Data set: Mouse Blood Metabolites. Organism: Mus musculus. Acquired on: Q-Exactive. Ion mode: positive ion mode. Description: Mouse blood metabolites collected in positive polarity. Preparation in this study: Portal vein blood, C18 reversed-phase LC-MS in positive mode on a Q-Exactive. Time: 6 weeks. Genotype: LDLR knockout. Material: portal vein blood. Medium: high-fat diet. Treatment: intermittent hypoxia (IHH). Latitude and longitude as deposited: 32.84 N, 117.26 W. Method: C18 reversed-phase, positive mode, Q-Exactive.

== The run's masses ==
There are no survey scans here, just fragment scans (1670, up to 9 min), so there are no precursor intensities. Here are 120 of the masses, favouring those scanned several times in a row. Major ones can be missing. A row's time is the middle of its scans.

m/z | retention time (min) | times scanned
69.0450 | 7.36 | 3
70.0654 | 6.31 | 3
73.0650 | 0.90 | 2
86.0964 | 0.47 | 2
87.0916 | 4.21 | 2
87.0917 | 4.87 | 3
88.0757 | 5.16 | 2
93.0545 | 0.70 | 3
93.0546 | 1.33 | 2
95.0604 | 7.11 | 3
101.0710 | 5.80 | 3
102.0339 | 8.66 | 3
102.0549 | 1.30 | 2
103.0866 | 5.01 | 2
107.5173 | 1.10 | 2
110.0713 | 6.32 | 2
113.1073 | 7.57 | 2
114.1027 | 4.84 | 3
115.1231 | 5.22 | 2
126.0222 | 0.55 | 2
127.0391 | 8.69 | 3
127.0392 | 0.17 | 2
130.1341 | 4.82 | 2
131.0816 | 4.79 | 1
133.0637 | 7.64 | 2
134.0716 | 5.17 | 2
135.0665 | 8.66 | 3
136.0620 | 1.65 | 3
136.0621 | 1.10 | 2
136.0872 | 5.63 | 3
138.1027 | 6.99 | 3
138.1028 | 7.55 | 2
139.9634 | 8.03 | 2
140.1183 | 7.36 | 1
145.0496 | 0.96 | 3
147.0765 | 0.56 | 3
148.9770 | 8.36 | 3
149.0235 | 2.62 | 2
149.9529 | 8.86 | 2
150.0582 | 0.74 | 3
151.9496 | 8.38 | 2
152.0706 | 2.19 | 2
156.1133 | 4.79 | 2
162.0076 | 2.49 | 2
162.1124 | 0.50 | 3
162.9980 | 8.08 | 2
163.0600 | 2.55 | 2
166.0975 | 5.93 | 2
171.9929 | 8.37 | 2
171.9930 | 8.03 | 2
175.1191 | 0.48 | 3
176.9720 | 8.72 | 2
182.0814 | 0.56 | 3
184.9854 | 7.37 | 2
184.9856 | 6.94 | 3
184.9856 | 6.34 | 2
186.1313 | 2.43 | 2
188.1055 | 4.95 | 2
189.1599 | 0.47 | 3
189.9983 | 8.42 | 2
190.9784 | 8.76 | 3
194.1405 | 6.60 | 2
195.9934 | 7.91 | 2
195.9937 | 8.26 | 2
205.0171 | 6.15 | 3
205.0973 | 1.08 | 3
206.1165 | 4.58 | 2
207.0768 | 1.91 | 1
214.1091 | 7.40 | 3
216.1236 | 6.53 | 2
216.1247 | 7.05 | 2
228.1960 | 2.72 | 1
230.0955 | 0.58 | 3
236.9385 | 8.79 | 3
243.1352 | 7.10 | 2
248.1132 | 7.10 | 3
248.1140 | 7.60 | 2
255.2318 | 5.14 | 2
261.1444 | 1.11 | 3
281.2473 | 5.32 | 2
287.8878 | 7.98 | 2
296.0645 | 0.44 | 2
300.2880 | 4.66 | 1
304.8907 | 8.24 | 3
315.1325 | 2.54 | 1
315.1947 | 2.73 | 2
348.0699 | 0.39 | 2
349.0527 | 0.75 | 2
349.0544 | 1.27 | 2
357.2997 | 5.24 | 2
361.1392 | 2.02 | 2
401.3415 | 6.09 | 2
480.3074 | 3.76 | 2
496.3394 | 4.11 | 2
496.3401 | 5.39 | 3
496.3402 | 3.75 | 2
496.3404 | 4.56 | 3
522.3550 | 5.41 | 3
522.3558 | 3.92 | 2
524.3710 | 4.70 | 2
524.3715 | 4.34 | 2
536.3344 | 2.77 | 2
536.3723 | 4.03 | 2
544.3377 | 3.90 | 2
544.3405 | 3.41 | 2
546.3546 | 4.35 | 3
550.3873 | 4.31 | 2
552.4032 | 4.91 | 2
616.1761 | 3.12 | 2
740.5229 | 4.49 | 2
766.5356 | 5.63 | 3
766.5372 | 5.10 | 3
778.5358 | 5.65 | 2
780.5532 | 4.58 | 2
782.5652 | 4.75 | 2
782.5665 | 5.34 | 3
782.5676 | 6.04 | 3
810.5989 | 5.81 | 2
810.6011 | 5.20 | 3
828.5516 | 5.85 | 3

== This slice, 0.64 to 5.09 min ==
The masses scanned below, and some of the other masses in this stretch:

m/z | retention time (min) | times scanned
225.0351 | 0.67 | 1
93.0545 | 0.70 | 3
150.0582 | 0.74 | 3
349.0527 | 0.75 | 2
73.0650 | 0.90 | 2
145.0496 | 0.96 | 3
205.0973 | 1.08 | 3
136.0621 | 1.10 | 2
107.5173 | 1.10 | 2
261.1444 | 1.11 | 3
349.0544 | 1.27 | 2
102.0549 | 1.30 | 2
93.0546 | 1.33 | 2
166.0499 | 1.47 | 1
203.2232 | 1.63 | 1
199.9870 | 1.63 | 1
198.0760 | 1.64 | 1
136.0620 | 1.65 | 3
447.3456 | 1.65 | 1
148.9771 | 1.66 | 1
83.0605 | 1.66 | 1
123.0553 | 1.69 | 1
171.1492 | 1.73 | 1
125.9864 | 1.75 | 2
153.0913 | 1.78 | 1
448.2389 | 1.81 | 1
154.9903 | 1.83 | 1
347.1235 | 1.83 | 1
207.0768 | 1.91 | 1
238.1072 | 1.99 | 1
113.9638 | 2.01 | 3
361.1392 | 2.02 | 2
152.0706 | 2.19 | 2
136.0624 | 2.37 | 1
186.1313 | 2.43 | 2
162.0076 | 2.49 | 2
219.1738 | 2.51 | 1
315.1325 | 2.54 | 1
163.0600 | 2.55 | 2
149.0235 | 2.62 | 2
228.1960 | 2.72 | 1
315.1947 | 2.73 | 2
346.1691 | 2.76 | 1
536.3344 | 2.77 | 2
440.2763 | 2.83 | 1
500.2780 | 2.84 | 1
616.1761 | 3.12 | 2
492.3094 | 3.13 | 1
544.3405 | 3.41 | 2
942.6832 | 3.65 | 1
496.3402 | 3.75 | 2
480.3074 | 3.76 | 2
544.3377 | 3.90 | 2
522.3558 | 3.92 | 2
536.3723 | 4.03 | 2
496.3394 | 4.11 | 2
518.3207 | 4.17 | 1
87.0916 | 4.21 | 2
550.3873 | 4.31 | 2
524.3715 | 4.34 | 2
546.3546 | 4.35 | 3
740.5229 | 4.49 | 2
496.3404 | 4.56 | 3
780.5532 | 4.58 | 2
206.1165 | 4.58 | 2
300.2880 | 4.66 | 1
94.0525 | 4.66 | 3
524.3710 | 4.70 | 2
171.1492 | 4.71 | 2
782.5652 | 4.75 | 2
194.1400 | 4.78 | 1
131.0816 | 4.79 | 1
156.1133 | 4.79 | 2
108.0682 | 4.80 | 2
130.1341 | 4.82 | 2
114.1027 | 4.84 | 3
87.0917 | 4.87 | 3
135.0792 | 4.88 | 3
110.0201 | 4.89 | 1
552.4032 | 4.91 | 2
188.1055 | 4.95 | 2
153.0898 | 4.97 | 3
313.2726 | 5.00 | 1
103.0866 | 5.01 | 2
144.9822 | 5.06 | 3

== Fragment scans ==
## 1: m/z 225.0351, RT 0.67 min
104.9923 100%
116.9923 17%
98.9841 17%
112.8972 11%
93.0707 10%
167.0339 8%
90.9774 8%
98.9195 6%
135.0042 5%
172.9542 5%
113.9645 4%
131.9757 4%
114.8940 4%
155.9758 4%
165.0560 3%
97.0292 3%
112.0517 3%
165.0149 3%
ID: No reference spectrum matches. Formula candidates: C5H9N2O8+ 0.14; C7H14O4PS+ 0.08. Small ions: 93.0707 C7H9+.

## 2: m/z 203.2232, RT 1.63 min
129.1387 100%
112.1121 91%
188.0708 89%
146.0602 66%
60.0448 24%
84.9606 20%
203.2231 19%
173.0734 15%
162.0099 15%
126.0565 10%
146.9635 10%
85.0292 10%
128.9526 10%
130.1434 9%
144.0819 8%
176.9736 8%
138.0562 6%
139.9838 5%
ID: Likely Spermine, NCCCNCCCCNCCCN (C10H26N4, [M+H]+). Much of the strong signal is not assigned to this ion.

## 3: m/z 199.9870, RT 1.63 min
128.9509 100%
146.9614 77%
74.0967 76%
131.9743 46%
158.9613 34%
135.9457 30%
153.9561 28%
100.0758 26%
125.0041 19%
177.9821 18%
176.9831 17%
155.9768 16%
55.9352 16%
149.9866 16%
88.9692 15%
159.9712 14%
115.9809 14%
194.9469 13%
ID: Reads as inorganic or metal-containing ion. Confidence 0.80.

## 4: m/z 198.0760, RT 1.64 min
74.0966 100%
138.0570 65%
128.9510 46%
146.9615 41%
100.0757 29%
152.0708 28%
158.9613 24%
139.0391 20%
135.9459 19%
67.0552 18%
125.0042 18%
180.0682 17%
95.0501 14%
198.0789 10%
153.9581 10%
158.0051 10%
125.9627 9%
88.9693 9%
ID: Ion formula probably C9H12NO4+. This scan alone may not settle the call.

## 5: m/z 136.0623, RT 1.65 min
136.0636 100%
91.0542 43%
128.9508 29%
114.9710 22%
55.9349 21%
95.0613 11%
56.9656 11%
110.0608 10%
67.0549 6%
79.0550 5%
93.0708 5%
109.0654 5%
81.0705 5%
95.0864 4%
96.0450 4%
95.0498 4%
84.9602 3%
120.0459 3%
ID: Ion formula probably C5H6N5+. This spectrum alone may not be enough to confirm it.

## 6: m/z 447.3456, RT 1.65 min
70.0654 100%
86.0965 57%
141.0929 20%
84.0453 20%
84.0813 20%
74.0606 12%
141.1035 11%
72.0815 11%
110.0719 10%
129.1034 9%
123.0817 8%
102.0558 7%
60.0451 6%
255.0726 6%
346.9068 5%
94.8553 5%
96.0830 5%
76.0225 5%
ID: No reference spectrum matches. No formula scored well. Small ions: 102.0558 C4H8NO2+, 86.0965 C5H12N+, 84.0813 C5H10N+, 84.0453 C4H6NO+, 74.0606 C3H8NO+, 72.0815 C4H10N+, 70.0654 C4H8N+, 60.0451 C2H6NO+. Possible markers: 86.0965 (leucine or isoleucine immonium), 84.0813 (lysine or pipecolate immonium), 84.0453 (glutamate or glutamine fragment).

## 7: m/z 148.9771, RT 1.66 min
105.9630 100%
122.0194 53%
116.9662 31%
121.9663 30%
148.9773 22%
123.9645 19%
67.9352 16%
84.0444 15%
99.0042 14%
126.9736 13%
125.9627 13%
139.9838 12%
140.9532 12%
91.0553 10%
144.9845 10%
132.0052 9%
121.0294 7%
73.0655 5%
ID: Reads as inorganic or metal-containing ion. Confidence 0.80.

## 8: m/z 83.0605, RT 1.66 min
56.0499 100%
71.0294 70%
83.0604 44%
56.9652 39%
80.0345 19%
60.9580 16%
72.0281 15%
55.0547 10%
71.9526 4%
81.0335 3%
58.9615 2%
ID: Ion formula probably C4H7N2+. This spectrum alone may not be enough to confirm it. Much of the strong signal is not assigned to this ion.

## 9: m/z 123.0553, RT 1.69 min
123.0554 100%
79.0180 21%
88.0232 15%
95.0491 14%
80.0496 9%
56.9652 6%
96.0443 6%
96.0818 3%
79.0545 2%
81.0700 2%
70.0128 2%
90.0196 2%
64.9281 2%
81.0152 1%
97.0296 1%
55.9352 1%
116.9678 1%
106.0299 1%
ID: [M+H]+ of C6H6N2O; best candidate, uncertain: Nicotinamide, NC(=O)c1cccnc1.

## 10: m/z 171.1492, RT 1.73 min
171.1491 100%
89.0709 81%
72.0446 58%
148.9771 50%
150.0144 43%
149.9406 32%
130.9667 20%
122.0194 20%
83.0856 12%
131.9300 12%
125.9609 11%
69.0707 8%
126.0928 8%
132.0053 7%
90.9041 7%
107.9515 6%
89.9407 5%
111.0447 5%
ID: Ion formula probably C9H19N2O+. This scan alone may not settle the call.

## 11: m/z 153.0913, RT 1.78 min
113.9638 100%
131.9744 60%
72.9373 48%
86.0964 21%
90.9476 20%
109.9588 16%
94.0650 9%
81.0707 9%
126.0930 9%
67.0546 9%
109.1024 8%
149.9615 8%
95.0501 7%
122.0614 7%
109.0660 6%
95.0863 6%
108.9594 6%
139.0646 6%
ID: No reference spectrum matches. No formula scored well. Small ions: 95.0863 C7H11+, 95.0501 C6H7O+, 94.0650 C6H8N+, 81.0707 C6H9+, 67.0546 C5H7+.

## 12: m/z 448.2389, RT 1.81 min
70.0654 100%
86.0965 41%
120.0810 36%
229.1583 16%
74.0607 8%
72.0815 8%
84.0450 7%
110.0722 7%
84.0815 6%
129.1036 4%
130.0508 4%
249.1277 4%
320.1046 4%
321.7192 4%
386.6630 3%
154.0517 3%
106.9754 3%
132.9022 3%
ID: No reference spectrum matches. Formula candidates: C30H30N3O+ 0.37. Small ions: 120.0810 C8H10N+, 86.0965 C5H12N+, 84.0815 C5H10N+, 84.0450 C4H6NO+, 74.0607 C3H8NO+, 72.0815 C4H10N+, 70.0654 C4H8N+. Possible markers: 120.0810 (phenylalanine immonium), 86.0965 (leucine or isoleucine immonium), 70.0654 (proline immonium).

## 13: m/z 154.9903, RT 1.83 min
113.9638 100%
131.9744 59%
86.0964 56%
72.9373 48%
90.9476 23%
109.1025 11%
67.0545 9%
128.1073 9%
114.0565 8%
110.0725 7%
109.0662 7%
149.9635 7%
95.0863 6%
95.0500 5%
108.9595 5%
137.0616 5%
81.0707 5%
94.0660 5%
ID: Probably not a sample metabolite as such: iron adduct ion, FeC4H7N2O+. Confidence 0.93.

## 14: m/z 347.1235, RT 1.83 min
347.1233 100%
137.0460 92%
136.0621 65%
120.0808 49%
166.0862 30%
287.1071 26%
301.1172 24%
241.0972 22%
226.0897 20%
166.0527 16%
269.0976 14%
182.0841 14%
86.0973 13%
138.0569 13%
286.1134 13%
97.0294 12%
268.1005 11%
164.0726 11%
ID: Ion formula probably C17H19N2O6+. This scan alone may not settle the call.

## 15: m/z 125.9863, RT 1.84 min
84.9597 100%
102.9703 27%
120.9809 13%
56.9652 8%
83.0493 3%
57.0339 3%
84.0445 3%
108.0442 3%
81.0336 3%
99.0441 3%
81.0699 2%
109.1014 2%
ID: Probably not a sample metabolite as such: calcium adduct ion, CaC3H4NO2+. Confidence 0.65.

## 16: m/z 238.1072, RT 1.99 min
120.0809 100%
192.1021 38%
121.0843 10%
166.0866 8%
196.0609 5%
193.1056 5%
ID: [M+H]+ of C12H15NO4; best candidate, uncertain: N-lactoyl-phenylalanine, CC(O)C(=O)NC(Cc1ccccc1)C(=O)O. Confidence 0.59. Likely class: Carboxylic acids and derivatives.
Possible structures for C12H15NO4 [M+H]+ (probability):
- 59% N-lactoyl-phenylalanine, CC(O)C(=O)NC(Cc1ccccc1)C(=O)O
- 7% 3-hydroxypropionyl phenylalanine, O=C(CCO)NC(Cc1ccccc1)C(=O)O
- 34% something else
Peak formulas, by exact mass:
- m/z 196.0609 C9H10NO4+
- m/z 192.1021 C11H14NO2+
- m/z 166.0866 C9H12NO2+
- m/z 120.0809 C8H10N+

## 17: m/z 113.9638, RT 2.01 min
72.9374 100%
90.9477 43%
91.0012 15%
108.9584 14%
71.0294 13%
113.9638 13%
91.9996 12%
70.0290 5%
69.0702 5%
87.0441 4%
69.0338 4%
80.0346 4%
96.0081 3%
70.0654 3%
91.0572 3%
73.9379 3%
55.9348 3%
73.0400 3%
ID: Probably not a sample metabolite as such: iron adduct ion, FeC2H4NO+. Confidence 0.97.

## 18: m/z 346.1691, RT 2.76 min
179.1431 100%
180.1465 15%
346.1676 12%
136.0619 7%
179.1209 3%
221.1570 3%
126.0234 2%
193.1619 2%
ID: Composition C16H28NO5S+; not identified further. Confidence 0.92.
Peak formulas, by exact mass:
- m/z 346.1676 precursor
- m/z 179.1431 C12H19O+

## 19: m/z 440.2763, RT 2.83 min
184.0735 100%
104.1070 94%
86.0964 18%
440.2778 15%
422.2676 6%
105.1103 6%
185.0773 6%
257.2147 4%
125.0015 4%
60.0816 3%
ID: Lipid: LPC 12:0 (C20H42NO7P, [M+H]+).
Peak formulas, by exact mass:
- m/z 440.2778 precursor
- m/z 422.2676 C20H41NO6P+
- m/z 184.0735 C5H15NO4P+
- m/z 104.1070 C5H14NO+
- m/z 86.0964 C5H12N+

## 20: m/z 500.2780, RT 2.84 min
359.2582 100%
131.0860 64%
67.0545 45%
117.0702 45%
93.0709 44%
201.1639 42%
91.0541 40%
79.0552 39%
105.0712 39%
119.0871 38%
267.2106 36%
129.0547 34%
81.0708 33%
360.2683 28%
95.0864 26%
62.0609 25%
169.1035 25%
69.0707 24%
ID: lysophosphatidylethanolamine; LPE 20:5; C25H42NO7P; [M+H]+.
Peak formulas, by exact mass:
- m/z 360.2683 C19H39NO3P+
- m/z 359.2582 C23H35O3+
- m/z 267.2106 C20H27+
- m/z 201.1639 C15H21+
- m/z 131.0860 C10H11+
- m/z 129.0547 C6H9O3+
- m/z 117.0702 C9H9+
- m/z 95.0864 C7H11+
- m/z 93.0709 C7H9+
- m/z 91.0541 C7H7+
- m/z 81.0708 C6H9+
- m/z 79.0552 C6H7+
- m/z 69.0707 C5H9+
- m/z 67.0545 C5H7+
- m/z 62.0609 C2H8NO+

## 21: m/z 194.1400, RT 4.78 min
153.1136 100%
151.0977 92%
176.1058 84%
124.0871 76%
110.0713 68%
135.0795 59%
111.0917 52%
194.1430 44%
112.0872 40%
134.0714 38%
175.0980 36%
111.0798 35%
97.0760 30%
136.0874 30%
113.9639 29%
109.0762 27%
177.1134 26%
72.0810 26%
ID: Composition C9H16N5+; not identified further. This ion alone may not settle the call. Confidence 0.98.
Peak formulas, by exact mass:
- m/z 176.1058 C9H12N4+•
- m/z 153.1136 C7H13N4+
- m/z 151.0977 C7H11N4+
- m/z 136.0874 C7H10N3+
- m/z 135.0795 C7H9N3+•
- m/z 134.0714 C7H8N3+
- m/z 124.0871 C6H10N3+
- m/z 112.0872 C5H10N3+
- m/z 111.0917 C6H11N2+
- m/z 110.0713 C5H8N3+
- m/z 109.0762 C6H9N2+
- m/z 97.0760 C5H9N2+
- m/z 72.0810 C4H10N+

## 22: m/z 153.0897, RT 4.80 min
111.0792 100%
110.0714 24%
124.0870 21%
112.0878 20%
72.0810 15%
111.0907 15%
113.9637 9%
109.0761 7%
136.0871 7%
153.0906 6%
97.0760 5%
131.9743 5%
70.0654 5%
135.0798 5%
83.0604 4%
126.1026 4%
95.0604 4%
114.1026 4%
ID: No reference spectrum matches. No formula scored well. Losses from the precursor: C2H2O to 111.0792. Small ions: 109.0761 C6H9N2+, 72.0810 C4H10N+.

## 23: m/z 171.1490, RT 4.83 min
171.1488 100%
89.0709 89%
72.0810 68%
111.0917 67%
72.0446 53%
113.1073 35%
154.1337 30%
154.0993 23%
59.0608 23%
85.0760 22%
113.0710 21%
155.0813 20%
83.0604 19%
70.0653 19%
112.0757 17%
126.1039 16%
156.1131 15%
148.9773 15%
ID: [M+H]+ of C9H18N2O; best candidate, uncertain: 3-Cyclohexyl-1,1-dimethylurea, CN(C)C(=O)NC1CCCCC1. This scan alone may not settle the call. Confidence 0.51.
Possible structures for C9H18N2O [M+H]+ (probability):
- 51% 3-Cyclohexyl-1,1-dimethylurea, CN(C)C(=O)NC1CCCCC1
- 5% N,N,4,4,6-pentamethyl-5,6-dihydro-1,3-oxazin-2-amine, CC1CC(C)(C)N=C(N(C)C)O1
- 44% something else
Peak formulas, by exact mass:
- m/z 171.1488 precursor
- m/z 113.1073 C6H13N2+
- m/z 113.0710 C5H9N2O+
- m/z 112.0757 C6H10NO+
- m/z 111.0917 C6H11N2+
- m/z 89.0709 C3H9N2O+
- m/z 85.0760 C4H9N2+
- m/z 83.0604 C4H7N2+
- m/z 72.0810 C4H10N+
- m/z 72.0446 C3H6NO+
- m/z 70.0653 C4H8N+
- m/z 59.0608 C2H7N2+

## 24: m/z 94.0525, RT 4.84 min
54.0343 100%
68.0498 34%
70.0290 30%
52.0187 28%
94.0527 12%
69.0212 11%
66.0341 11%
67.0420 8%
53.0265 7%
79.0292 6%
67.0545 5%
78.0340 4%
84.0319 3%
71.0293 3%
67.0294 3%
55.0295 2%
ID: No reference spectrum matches. No formula scored well. Small ions: 79.0292 C4H3N2+, 66.0341 C4H4N+, 54.0343 C3H4N+, 52.0187 C3H2N+.

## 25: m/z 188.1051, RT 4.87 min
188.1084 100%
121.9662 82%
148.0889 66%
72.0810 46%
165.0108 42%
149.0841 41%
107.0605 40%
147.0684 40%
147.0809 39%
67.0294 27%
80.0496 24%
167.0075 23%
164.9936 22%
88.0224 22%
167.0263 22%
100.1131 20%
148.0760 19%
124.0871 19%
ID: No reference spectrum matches. No formula scored well. Small ions: 100.1131 C6H14N+, 80.0496 C5H6N+, 72.0810 C4H10N+, 67.0294 C3H3N2+.

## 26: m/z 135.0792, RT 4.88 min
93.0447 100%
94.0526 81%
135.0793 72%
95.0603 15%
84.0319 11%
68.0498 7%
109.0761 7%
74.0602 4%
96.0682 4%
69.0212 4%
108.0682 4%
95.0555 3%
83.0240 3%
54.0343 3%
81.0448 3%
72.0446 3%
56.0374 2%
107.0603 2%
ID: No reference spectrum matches. No formula scored well. Small ions: 95.0603 C5H7N2+, 93.0447 C5H5N2+, 68.0498 C4H6N+.

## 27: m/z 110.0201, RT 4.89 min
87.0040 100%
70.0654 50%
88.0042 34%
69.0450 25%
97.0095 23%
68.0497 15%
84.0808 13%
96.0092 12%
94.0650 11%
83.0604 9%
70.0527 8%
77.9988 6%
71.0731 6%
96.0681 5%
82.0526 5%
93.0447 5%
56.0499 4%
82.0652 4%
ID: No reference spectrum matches. No formula scored well.

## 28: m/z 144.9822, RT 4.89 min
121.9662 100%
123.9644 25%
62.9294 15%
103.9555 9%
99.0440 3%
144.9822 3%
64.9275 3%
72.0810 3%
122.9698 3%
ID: Reads as inorganic or metal-containing ion. Confidence 0.80.

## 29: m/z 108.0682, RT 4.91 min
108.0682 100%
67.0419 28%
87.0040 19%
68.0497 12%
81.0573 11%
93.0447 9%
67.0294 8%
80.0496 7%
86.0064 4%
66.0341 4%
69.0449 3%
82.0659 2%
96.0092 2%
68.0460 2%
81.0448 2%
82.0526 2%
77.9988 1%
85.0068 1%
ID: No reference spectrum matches. No formula scored well. Losses from the precursor: HCN to 81.0573. Small ions: 93.0447 C5H5N2+, 81.0448 C4H5N2+, 80.0496 C5H6N+, 69.0449 C3H5N2+, 68.0497 C4H6N+, 67.0294 C3H3N2+, 66.0341 C4H4N+.

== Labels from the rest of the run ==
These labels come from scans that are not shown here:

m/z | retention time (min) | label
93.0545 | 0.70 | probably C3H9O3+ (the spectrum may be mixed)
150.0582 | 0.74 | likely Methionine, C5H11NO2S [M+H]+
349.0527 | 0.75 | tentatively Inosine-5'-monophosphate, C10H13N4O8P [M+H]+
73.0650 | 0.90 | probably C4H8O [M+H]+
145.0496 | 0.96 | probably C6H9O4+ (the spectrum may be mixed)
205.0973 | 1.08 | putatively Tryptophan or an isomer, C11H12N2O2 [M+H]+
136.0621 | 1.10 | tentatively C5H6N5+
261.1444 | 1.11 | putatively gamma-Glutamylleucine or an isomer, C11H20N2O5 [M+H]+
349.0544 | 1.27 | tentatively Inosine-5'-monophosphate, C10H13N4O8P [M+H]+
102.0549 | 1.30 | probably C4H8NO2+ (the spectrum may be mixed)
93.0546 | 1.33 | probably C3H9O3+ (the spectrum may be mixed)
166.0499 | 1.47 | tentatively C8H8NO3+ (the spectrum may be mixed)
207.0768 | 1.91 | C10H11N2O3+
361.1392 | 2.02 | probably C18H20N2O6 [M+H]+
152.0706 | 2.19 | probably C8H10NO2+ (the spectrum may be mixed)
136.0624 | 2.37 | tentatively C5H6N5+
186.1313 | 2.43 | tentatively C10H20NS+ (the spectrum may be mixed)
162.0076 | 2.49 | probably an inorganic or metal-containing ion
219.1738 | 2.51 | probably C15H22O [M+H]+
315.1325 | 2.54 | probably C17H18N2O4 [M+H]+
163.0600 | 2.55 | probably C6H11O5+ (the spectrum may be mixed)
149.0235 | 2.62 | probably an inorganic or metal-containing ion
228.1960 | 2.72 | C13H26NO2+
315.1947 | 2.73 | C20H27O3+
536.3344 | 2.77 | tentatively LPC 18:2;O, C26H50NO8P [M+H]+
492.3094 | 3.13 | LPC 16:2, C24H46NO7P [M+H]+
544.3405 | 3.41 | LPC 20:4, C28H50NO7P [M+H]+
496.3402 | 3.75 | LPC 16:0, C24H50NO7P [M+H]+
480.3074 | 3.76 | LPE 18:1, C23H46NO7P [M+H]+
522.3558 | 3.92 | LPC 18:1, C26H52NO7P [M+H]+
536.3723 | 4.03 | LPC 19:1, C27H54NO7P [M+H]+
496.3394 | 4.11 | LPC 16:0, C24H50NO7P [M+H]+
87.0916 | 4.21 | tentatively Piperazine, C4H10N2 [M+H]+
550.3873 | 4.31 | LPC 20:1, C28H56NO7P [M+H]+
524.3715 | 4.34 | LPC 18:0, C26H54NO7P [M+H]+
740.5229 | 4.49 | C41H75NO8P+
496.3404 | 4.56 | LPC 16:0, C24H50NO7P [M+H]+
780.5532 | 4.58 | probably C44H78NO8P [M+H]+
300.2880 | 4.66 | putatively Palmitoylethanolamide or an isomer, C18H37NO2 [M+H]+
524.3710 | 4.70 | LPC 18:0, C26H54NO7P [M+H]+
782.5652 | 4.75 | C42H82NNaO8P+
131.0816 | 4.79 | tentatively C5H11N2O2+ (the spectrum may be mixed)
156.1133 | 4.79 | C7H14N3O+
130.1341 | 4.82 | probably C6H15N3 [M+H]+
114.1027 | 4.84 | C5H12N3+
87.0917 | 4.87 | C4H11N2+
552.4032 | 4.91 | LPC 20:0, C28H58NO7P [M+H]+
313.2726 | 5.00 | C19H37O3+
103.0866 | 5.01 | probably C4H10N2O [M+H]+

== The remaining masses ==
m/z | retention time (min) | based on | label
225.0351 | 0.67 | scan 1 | unknown
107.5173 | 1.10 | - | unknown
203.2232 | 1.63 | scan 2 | likely Spermine, C10H26N4 [M+H]+ (the spectrum may be mixed)
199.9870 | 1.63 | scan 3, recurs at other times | probably an inorganic or metal-containing ion (perhaps background, or a peak's tail)
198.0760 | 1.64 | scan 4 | tentatively C9H12NO4+
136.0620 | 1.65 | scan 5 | tentatively C5H6N5+
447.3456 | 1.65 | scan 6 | unknown
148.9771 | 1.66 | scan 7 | probably an inorganic or metal-containing ion
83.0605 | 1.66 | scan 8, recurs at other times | tentatively C4H7N2+ (the spectrum may be mixed) (perhaps background, or a peak's tail)
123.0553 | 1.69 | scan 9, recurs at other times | tentatively Nicotinamide, C6H6N2O [M+H]+ (perhaps background, or a peak's tail)
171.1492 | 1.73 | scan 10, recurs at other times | tentatively C9H19N2O+ (perhaps background, or a peak's tail)
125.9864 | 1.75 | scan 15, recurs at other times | probably a calcium adduct ion (perhaps background, or a peak's tail)
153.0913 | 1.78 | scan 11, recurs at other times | unknown (perhaps background, or a peak's tail)
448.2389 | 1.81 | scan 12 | unknown
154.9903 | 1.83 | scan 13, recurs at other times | probably an iron adduct ion (perhaps background, or a peak's tail)
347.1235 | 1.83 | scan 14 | tentatively C17H19N2O6+
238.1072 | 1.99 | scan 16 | tentatively N-lactoyl-phenylalanine, C12H15NO4 [M+H]+
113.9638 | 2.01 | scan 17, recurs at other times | probably an iron adduct ion (perhaps background, or a peak's tail)
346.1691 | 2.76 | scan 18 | C16H28NO5S+
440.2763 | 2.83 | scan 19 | LPC 12:0, C20H42NO7P [M+H]+
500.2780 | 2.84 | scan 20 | LPE 20:5, C25H42NO7P [M+H]+
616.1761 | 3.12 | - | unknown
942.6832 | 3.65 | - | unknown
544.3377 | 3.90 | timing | probably [M+Na]+ of the molecule that gives 522.3558 (LPC 18:1)
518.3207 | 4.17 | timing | probably [M+Na]+ of the molecule that gives 496.3394 (LPC 16:0)
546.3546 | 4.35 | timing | probably [M+Na]+ of the molecule that gives 524.3715 (LPC 18:0)
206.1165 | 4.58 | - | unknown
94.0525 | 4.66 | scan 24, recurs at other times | unknown (perhaps background, or a peak's tail)
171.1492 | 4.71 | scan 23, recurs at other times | tentatively 3-Cyclohexyl-1,1-dimethylurea, C9H18N2O [M+H]+ (perhaps background, or a peak's tail)
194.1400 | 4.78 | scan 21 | probably C9H16N5+
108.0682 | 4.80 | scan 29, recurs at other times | unknown (perhaps background, or a peak's tail)
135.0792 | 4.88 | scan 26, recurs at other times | unknown (perhaps background, or a peak's tail)
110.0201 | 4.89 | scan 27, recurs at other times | unknown (perhaps background, or a peak's tail)
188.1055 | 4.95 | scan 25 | unknown
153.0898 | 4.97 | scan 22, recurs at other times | unknown (perhaps background, or a peak's tail)
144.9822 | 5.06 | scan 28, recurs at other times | probably an inorganic or metal-containing ion (perhaps background, or a peak's tail)

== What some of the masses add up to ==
- At 3.92 min, 2 masses probably come from one molecule, LPC 18:1 (C26H52NO7P): 522.3558 [M+H]+ and 544.3377 [M+Na]+.
- At 4.11 min, 2 masses probably come from one molecule, LPC 16:0 (C24H50NO7P): 496.3394 [M+H]+ and 518.3207 [M+Na]+.
- At 4.34 min, 2 masses probably come from one molecule, LPC 18:0 (C26H54NO7P): 524.3715 [M+H]+ and 546.3546 [M+Na]+.